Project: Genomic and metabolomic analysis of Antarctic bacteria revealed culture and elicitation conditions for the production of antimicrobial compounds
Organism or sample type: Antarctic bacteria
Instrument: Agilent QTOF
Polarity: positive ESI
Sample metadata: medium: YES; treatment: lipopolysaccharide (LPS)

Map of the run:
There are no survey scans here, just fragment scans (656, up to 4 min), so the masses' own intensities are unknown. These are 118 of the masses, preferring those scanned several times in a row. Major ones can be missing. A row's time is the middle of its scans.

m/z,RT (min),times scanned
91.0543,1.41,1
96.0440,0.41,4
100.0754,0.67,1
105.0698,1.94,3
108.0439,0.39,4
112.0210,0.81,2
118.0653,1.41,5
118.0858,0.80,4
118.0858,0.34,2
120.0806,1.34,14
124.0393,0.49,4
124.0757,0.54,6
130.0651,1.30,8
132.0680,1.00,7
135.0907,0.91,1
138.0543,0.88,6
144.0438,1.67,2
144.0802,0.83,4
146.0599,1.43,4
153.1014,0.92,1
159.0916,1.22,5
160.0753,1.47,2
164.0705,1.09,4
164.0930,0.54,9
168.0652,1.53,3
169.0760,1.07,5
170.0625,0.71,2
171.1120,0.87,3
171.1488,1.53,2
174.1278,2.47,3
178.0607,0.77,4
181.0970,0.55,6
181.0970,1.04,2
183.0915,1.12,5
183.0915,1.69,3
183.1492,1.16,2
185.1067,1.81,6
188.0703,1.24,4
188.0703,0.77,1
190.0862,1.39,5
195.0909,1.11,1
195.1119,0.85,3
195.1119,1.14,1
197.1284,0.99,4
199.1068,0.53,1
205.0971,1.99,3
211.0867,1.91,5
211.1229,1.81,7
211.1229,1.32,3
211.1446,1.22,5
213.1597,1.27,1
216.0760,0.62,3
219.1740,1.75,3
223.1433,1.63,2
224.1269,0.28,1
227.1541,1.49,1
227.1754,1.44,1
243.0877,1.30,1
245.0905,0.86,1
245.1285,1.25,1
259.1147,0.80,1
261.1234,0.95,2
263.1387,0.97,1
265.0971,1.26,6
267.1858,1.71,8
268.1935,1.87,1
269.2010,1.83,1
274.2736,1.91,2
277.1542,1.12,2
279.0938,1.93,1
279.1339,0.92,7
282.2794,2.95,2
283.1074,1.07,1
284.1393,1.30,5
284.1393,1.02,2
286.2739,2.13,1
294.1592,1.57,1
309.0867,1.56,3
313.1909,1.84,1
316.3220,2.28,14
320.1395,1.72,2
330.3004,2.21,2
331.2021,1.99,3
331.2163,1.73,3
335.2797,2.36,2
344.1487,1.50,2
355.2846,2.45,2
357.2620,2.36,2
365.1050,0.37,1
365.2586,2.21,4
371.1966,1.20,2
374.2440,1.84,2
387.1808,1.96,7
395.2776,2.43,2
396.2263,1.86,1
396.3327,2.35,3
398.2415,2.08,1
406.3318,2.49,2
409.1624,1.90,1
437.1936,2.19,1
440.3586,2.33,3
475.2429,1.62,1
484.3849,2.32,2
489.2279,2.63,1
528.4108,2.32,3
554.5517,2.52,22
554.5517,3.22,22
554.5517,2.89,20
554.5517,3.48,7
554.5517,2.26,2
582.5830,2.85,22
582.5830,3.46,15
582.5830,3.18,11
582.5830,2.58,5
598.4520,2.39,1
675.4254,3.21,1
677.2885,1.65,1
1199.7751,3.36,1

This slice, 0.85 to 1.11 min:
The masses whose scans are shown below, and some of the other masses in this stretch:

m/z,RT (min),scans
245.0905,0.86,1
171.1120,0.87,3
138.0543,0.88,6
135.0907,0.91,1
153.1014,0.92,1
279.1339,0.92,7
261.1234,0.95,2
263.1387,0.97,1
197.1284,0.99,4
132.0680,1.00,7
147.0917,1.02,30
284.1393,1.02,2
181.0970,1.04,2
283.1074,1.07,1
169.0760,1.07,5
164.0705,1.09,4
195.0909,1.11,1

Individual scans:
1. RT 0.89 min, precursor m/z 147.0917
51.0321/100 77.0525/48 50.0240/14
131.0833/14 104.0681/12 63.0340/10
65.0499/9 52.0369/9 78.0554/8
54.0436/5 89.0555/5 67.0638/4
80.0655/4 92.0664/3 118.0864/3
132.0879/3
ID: Ion formula C9H11N2+; adduct and structure open. A better scan would help confirm this. Some main peaks are unassigned, so the spectrum may be mixed.

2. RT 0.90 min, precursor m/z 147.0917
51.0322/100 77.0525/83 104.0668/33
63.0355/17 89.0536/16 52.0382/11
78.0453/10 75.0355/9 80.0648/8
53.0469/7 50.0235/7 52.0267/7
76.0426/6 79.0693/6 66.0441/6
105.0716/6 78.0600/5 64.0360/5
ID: Ion formula C9H11N2+; adduct and structure open. A better scan would help confirm this. Some main peaks are unassigned, so the spectrum may be mixed.

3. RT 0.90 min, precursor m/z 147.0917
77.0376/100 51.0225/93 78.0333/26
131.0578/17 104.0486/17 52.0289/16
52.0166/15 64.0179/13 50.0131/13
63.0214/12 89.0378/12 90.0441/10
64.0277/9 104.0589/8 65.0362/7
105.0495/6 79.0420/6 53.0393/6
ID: [M+H]+ of C9H10N2, probably Dimethylbenzimidazole, Cc1cc2nc[nH]c2cc1C. Estimated probability 0.71.
Possible structures for C9H10N2 [M+H]+ (probability):
Dimethylbenzimidazole, Cc1cc2nc[nH]c2cc1C 0.71
other 0.29

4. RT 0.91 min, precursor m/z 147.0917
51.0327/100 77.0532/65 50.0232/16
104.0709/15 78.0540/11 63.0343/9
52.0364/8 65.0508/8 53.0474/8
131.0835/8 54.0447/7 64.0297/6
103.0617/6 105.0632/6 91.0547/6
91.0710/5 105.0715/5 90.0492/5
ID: Ion formula C9H11N2+; adduct and structure open. A better scan would help confirm this. Some main peaks are unassigned, so the spectrum may be mixed.

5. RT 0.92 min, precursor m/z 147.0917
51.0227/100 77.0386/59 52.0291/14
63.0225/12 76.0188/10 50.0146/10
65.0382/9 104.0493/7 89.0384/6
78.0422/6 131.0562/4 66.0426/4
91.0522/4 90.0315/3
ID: [M+H]+ of C9H10N2, probably Dimethylbenzimidazole, Cc1cc2nc[nH]c2cc1C. Estimated probability 0.73.
Possible structures for C9H10N2 [M+H]+ (probability):
Dimethylbenzimidazole, Cc1cc2nc[nH]c2cc1C 0.73
other 0.27

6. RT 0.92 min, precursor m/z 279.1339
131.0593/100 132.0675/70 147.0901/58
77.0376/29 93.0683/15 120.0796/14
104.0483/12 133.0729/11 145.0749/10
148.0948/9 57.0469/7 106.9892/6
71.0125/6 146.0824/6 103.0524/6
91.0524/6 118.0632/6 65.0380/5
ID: [M+H]+ of C14H18N2O4, probably alpha-ribazole, Cc1cc2ncn(C3OC(CO)C(O)C3O)c2cc1C. Estimated probability 0.77.
Possible structures for C14H18N2O4 [M+H]+ (probability):
alpha-ribazole, Cc1cc2ncn(C3OC(CO)C(O)C3O)c2cc1C 0.77
2-(5,6-dimethylbenzimidazol-1-yl)oxane-3,4,5-triol, Cc1cc2ncn(C3OCC(O)C(O)C3O)c2cc1C 0.04
other 0.19

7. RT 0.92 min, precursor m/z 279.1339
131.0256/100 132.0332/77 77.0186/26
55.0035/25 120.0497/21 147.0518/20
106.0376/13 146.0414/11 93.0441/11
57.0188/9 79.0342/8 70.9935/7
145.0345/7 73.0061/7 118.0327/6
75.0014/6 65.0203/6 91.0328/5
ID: Ion formula C14H19N2O4+; adduct and structure open. A better scan would help confirm this. Some main peaks are unassigned, so the spectrum may be mixed.

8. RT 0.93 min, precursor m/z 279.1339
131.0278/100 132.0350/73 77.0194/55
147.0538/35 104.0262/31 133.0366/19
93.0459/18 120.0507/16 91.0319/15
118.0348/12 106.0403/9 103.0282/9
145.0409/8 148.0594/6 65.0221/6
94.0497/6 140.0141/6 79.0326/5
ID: Ion formula C14H19N2O4+; adduct and structure open. A better scan would help confirm this. Some main peaks are unassigned, so the spectrum may be mixed.

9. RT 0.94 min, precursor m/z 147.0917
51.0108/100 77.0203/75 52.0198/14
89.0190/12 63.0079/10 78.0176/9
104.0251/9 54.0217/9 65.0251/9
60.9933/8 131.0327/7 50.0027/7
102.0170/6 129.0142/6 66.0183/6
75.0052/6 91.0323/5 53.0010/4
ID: Ion formula C9H11N2+; adduct and structure open. Another ion of the same compound would help confirm this. Some main peaks are unassigned, so the spectrum may be mixed.

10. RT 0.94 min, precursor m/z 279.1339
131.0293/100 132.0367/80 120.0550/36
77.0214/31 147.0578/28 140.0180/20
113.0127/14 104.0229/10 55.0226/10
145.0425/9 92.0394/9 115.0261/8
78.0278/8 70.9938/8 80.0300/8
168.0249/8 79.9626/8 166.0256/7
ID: Ion formula C14H19N2O4+; adduct and structure open. A better scan would help confirm this. Some main peaks are unassigned, so the spectrum may be mixed.

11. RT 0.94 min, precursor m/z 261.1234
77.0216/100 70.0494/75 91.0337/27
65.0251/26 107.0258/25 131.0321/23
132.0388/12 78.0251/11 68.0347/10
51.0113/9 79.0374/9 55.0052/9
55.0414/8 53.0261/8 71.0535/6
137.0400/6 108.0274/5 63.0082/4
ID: Ion formula C14H17N2O3+; adduct and structure open. A better scan would help confirm this.

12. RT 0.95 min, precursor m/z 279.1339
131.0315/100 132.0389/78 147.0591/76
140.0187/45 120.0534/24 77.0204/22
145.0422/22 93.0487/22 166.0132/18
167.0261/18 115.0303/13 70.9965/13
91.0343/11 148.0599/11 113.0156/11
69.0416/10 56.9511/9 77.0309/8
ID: Ion formula C14H19N2O4+; adduct and structure open. A better scan would help confirm this. Some main peaks are unassigned, so the spectrum may be mixed.

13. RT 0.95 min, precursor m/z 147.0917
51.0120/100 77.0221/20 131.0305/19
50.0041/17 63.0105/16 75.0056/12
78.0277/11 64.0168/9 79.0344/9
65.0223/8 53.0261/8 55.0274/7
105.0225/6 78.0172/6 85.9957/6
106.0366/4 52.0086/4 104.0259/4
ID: Ion formula C9H11N2+; adduct and structure open. Another ion of the same compound would help confirm this. Some main peaks are unassigned, so the spectrum may be mixed.

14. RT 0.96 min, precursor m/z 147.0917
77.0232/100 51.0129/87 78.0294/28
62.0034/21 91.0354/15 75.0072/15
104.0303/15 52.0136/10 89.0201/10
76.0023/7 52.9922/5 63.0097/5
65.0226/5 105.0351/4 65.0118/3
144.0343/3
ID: Ion formula C9H11N2+; adduct and structure open. A better scan would help confirm this. Some main peaks are unassigned, so the spectrum may be mixed.

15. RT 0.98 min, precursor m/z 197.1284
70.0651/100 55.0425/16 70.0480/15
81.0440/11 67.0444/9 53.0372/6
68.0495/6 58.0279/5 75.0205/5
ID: C10H17N2O2+; most likely C10H16N2O2 as [M+H]+. No structure assigned. Estimated probability 0.73.

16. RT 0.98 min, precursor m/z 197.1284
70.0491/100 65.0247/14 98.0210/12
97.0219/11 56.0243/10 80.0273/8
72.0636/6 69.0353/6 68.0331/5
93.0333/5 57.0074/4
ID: Tentative composition C10H17N2O2+. A better scan would help confirm this. Some main peaks are unassigned, so the spectrum may be mixed.

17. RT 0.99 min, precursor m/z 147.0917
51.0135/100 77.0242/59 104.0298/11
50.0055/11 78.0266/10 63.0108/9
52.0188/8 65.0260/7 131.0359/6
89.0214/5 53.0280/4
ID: Tentative composition C9H11N2+. Another ion of the same compound would help confirm this. Some main peaks are unassigned, so the spectrum may be mixed.

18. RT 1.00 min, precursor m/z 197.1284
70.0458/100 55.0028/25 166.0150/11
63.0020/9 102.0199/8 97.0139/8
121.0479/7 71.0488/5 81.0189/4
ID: Tentative composition C10H17N2O2+. A better scan would help confirm this. Some main peaks are unassigned, so the spectrum may be mixed.

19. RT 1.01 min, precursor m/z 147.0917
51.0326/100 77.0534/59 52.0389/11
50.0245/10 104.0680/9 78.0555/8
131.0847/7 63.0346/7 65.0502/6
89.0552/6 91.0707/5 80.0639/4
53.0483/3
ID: Ion formula C9H11N2+; adduct and structure open. A better scan would help confirm this. Some main peaks are unassigned, so the spectrum may be mixed.

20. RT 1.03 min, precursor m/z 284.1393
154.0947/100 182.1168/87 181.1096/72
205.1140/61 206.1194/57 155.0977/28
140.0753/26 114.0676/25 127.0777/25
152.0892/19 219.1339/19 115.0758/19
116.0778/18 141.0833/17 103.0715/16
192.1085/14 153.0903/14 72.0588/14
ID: Ion formula C16H18N3O2+; adduct and structure open. A better scan would help confirm this. Some main peaks are unassigned, so the spectrum may be mixed.

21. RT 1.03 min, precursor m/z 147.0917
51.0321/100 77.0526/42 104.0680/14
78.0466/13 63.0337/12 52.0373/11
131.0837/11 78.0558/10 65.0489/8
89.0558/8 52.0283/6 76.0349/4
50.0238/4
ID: Ion formula C9H11N2+; adduct and structure open. A better scan would help confirm this. Some main peaks are unassigned, so the spectrum may be mixed.

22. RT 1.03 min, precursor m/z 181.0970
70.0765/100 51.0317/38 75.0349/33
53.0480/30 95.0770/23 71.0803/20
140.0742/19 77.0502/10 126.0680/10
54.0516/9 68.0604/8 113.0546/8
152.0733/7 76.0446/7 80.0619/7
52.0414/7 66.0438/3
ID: Tentative composition C9H13N2O2+. A better scan would help confirm this.

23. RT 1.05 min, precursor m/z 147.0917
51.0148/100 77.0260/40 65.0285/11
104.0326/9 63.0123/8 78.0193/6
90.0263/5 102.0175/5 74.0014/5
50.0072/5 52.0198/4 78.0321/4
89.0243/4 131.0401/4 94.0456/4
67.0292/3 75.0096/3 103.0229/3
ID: Ion formula C9H11N2+; adduct and structure open. A better scan would help confirm this. Some main peaks are unassigned, so the spectrum may be mixed.

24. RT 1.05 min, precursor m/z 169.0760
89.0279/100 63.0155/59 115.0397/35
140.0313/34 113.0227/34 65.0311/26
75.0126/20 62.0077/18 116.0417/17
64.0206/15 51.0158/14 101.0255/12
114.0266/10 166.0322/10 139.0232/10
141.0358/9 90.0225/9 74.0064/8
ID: Ion formula C11H9N2+; adduct and structure open. A better scan would help confirm this. Some main peaks are unassigned, so the spectrum may be mixed.

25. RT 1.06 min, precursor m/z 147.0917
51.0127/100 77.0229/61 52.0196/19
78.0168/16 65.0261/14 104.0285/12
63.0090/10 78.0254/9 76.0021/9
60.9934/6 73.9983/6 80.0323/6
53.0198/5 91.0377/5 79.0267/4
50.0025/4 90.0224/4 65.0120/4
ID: Tentative composition C9H11N2+. Another ion of the same compound would help confirm this. Some main peaks are unassigned, so the spectrum may be mixed.

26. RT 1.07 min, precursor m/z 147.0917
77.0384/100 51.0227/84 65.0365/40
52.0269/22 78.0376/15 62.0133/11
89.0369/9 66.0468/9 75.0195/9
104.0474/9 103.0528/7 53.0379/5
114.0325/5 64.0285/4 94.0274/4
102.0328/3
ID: Tentatively Dimethylbenzimidazole, Cc1cc2nc[nH]c2cc1C (C9H10N2, [M+H]+). Estimated probability 0.51.
Possible structures for C9H10N2 [M+H]+ (probability):
Dimethylbenzimidazole, Cc1cc2nc[nH]c2cc1C 0.51
1,3-Dimethylpyrrolo[1,2-a]pyrazine, Cc1cn2cccc2c(C)n1 0.06
3,4-Dimethylpyrrolo[1,2-a]pyrazine, Cc1ncc2cccn2c1C 0.05
other 0.38

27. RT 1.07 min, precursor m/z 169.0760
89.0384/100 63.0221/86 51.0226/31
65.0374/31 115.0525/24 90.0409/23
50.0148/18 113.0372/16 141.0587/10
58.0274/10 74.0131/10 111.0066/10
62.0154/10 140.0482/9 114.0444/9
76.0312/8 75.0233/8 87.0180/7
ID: Tentatively Norharman, c1ccc2c(c1)[nH]c1cnccc12 (C11H8N2, [M+H]+). Estimated probability 0.52.
Possible structures for C11H8N2 [M+H]+ (probability):
Norharman, c1ccc2c(c1)[nH]c1cnccc12 0.52
C1=Cc2c[nH]c3cccc(c23)C=N1 0.04
other 0.44

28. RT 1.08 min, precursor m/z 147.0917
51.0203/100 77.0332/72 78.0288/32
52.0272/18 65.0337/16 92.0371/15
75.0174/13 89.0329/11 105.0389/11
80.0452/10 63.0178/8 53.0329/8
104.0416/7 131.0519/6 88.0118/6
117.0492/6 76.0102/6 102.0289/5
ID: Ion formula C9H11N2+; adduct and structure open. A better scan would help confirm this. Some main peaks are unassigned, so the spectrum may be mixed.

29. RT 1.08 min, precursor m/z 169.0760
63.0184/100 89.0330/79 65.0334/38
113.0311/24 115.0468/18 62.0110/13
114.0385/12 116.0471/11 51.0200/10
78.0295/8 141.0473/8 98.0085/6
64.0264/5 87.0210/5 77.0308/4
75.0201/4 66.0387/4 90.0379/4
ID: Ion formula C11H9N2+; adduct and structure open. A better scan would help confirm this. Some main peaks are unassigned, so the spectrum may be mixed.

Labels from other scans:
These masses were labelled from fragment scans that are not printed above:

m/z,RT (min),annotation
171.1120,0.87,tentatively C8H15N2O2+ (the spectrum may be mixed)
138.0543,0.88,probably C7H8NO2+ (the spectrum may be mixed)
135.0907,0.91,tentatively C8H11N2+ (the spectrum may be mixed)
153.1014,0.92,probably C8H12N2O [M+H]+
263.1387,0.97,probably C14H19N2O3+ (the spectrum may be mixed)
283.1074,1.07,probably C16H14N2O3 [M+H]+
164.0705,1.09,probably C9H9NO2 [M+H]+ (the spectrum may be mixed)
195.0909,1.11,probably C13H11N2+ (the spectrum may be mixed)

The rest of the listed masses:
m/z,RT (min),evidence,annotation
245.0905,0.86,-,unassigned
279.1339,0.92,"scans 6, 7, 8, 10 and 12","likely alpha-ribazole, C14H18N2O4 [M+H]+"
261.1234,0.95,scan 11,probably C14H17N2O3+
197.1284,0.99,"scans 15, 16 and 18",probably C10H16N2O2 [M+H]+
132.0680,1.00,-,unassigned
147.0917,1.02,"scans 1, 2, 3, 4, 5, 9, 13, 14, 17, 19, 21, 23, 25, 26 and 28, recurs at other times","likely Dimethylbenzimidazole, C9H10N2 [M+H]+ (perhaps background, or a peak's tail)"
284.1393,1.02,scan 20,probably C16H18N3O2+ (the spectrum may be mixed)
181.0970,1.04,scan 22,tentatively C9H13N2O2+
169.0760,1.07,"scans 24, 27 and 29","tentatively Norharman, C11H8N2 [M+H]+"